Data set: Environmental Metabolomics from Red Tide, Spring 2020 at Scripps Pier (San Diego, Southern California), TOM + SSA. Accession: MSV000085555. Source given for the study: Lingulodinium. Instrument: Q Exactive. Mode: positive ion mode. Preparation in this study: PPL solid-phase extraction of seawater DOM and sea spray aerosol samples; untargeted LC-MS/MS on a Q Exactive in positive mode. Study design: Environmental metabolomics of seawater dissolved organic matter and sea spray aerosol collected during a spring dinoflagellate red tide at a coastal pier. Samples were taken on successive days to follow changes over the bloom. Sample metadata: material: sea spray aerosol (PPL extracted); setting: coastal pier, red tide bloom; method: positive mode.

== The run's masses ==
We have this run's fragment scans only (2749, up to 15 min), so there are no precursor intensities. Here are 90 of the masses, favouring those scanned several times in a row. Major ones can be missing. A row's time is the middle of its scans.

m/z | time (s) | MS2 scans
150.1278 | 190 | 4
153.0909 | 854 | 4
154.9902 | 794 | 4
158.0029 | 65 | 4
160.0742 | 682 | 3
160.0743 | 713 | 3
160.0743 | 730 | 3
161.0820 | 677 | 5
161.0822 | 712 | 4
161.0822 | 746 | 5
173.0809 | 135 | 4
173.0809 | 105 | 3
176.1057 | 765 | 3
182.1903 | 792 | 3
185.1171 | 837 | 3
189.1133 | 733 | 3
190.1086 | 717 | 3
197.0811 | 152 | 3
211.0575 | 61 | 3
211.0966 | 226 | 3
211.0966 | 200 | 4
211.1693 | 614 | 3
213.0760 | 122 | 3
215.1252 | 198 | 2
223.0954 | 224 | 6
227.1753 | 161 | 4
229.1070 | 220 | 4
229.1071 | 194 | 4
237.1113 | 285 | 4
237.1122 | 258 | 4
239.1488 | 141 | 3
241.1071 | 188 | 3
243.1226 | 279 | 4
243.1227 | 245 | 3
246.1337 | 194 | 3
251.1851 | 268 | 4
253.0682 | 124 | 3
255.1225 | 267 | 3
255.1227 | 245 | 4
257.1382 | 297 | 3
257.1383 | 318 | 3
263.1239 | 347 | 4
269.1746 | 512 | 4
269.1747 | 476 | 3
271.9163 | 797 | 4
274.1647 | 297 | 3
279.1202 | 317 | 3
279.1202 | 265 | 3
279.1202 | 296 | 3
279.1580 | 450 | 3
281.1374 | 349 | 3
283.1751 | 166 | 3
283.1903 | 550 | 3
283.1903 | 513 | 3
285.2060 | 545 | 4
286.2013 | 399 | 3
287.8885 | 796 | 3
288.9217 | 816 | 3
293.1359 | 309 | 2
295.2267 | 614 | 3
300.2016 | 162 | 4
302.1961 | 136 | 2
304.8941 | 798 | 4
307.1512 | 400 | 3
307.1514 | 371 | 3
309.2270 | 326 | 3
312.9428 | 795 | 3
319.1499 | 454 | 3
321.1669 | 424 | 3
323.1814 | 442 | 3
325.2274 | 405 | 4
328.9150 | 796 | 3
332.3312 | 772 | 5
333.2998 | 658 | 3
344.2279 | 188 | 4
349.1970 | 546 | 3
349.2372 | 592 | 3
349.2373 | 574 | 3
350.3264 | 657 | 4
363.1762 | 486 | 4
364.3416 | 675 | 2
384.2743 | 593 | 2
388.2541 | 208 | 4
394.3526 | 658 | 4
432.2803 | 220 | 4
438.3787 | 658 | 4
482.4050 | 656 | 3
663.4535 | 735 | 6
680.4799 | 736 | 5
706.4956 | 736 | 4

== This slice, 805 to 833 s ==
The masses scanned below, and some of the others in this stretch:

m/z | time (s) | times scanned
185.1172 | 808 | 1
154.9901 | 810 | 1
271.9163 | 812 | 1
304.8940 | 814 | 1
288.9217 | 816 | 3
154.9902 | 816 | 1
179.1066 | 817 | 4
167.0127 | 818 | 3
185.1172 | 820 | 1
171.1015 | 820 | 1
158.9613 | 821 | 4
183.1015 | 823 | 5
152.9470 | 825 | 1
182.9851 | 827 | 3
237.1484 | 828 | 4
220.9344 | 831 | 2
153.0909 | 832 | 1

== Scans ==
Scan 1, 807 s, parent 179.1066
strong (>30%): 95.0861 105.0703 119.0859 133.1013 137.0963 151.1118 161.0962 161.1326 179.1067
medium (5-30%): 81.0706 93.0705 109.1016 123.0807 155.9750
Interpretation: Likely formula C11H14O2 ([M+H]+, ion C11H15O2+). Estimated probability 0.75.
Peak formulas, by exact mass:
  179.1067 = C11H15O2+ precursor
  161.0962 = C11H13O+ loss of H2O
  151.1118 = C10H15O+ loss of CO
  119.0859 = C9H11+ loss of C2H4O2
  109.1016 = C8H13+ loss of C3H2O2
  105.0703 = C8H9+ loss of C3H6O2
  95.0861 = C7H11+ loss of C4H4O2
  93.0705 = C7H9+ loss of C4H6O2
  81.0706 = C6H9+ loss of C5H6O2
Candidates, with the chance of each:
  Loliolide, CC1(C)CC(O)CC2(C)OC(=O)C=C12 as [M+H-H2O]+: 0.19
  4a,7-dimethyl-6,8a-dihydro-5H-chromen-2-one, CC1=CC2OC(=O)C=CC2(C)CC1 as [M+H]+: 0.04
  something else: 0.77

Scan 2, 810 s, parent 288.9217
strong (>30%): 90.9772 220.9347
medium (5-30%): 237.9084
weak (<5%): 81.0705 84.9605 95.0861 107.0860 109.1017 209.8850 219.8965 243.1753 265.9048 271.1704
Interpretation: Likely inorganic or metal-containing ion. A better scan would help confirm this. Estimated probability 0.78.

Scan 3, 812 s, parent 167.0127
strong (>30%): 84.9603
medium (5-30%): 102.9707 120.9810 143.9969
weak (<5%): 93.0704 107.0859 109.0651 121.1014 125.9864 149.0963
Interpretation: Likely inorganic or metal-containing ion. Estimated probability 0.80.

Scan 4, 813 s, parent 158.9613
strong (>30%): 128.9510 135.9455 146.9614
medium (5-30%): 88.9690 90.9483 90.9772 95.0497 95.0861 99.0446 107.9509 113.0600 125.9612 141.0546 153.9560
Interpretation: Likely inorganic or metal-containing ion. Estimated probability 0.80.

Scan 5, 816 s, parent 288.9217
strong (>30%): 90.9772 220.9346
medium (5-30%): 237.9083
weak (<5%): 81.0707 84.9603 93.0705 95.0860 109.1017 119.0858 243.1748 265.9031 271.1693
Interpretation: Likely inorganic or metal-containing ion. A better scan would help confirm this. Estimated probability 0.78.

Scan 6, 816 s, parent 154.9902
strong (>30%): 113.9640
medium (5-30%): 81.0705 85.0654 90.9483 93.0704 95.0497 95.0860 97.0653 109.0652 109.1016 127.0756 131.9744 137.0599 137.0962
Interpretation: Probably not a sample metabolite as such: iron adduct ion, FeC4H7N2O+. Estimated probability 0.92.

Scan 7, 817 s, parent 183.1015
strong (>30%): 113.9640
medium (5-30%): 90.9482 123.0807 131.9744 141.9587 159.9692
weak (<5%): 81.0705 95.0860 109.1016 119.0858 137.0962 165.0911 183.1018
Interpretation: Likely inorganic or metal-containing ion. Estimated probability 0.80.

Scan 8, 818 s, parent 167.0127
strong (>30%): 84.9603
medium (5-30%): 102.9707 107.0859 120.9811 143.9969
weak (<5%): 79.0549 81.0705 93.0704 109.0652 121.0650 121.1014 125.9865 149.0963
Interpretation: Likely inorganic or metal-containing ion. Estimated probability 0.80.

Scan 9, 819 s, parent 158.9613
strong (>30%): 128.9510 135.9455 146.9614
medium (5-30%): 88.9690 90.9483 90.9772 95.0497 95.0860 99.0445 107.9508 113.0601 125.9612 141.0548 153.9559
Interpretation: Likely salt cluster ion. Estimated probability 0.80.

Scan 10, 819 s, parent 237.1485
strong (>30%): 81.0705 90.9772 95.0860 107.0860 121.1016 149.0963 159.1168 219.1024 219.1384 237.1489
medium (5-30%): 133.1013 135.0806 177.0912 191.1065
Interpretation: Ion formula C14H21O3+; adduct and structure open. Estimated probability 1.00.
Peak formulas, by exact mass:
  237.1489 = C14H21O3+ precursor
  219.1384 = C14H19O2+ loss of H2O
  191.1065 = C12H15O2+ loss of C2H6O
  177.0912 = C11H13O2+ loss of C3H8O
  159.1168 = C12H15+ loss of C2H6O3
  107.0860 = C8H11+ loss of C6H10O3
  95.0860 = C7H11+ loss of C7H10O3
  81.0705 = C6H9+ loss of C8H12O3

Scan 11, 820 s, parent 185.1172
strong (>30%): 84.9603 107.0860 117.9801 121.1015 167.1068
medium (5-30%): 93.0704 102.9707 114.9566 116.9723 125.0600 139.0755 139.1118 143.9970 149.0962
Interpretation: Likely formula C10H16O3 ([M+H]+, ion C10H17O3+). Estimated probability 0.83.
Peak formulas, by exact mass:
  167.1068 = C10H15O2+ loss of H2O
  139.1118 = C9H15O+ loss of CH2O2
  139.0755 = C8H11O2+ loss of C2H6O
  125.0600 = C7H9O2+ loss of C3H8O
  107.0860 = C8H11+ loss of C2H6O3
  93.0704 = C7H9+ loss of C3H8O3
Candidates for C10H16O3 [M+H]+, with the chance of each:
  CC(=O)CCCCC1CCC(=O)O1 (in silico): 0.08
  3-isopropenyl-6-oxoheptanoic acid, C=C(C)C(CCC(C)=O)CC(=O)O: 0.08
  something else: 0.84

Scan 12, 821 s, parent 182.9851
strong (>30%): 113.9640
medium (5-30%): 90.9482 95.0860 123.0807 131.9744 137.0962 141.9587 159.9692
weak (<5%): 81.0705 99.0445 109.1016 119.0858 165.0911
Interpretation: Likely inorganic or metal-containing ion. A better scan would help confirm this. Estimated probability 0.78.

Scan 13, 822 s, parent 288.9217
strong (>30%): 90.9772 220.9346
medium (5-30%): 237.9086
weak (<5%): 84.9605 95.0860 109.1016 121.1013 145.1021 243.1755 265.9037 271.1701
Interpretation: Likely inorganic or metal-containing ion. Estimated probability 0.80.

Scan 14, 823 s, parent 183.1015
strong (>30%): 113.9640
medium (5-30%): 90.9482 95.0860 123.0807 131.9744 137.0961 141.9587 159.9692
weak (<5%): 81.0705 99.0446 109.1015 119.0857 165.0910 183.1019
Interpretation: Likely inorganic or metal-containing ion. Estimated probability 0.80.

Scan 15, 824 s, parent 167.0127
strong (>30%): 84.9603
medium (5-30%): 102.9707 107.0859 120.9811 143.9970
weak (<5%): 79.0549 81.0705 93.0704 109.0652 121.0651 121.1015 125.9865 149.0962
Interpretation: Likely inorganic or metal-containing ion. Estimated probability 0.80.

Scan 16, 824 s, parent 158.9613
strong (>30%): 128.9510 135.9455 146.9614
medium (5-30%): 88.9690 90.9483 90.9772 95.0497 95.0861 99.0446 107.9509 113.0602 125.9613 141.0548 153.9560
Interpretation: Likely inorganic or metal-containing ion. Estimated probability 0.80.

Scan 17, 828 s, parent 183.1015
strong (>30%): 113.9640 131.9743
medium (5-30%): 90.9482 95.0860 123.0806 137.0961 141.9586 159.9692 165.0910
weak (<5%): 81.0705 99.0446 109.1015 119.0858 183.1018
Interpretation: Tentative composition C10H15O3+. Some main peaks are unassigned, so the spectrum may be mixed.

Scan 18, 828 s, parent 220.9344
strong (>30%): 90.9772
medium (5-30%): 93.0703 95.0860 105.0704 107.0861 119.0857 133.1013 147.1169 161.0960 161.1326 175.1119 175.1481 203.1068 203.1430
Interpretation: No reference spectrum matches. No confident formula.

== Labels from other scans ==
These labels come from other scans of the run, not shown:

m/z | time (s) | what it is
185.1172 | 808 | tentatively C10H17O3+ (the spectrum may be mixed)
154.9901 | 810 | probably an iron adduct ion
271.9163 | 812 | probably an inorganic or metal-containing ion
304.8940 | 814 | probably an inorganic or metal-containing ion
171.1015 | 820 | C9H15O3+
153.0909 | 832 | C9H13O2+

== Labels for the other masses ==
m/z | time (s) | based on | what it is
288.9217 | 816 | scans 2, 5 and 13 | probably an inorganic or metal-containing ion
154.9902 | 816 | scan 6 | probably an iron adduct ion
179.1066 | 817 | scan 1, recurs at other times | probably C11H14O2 [M+H]+ (perhaps background, or a peak's tail)
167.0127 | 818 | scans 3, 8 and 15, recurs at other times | probably an inorganic or metal-containing ion (perhaps background, or a peak's tail)
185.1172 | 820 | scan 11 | probably C10H16O3 [M+H]+
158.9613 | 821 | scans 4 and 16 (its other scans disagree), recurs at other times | probably an inorganic or metal-containing ion (perhaps background, or a peak's tail)
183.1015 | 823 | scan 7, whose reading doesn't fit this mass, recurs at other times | no label (perhaps background, or a peak's tail)
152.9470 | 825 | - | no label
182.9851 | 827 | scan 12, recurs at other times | probably an inorganic or metal-containing ion (perhaps background, or a peak's tail)
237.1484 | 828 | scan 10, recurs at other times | C14H21O3+ (perhaps background, or a peak's tail)
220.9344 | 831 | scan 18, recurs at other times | no label (perhaps background, or a peak's tail)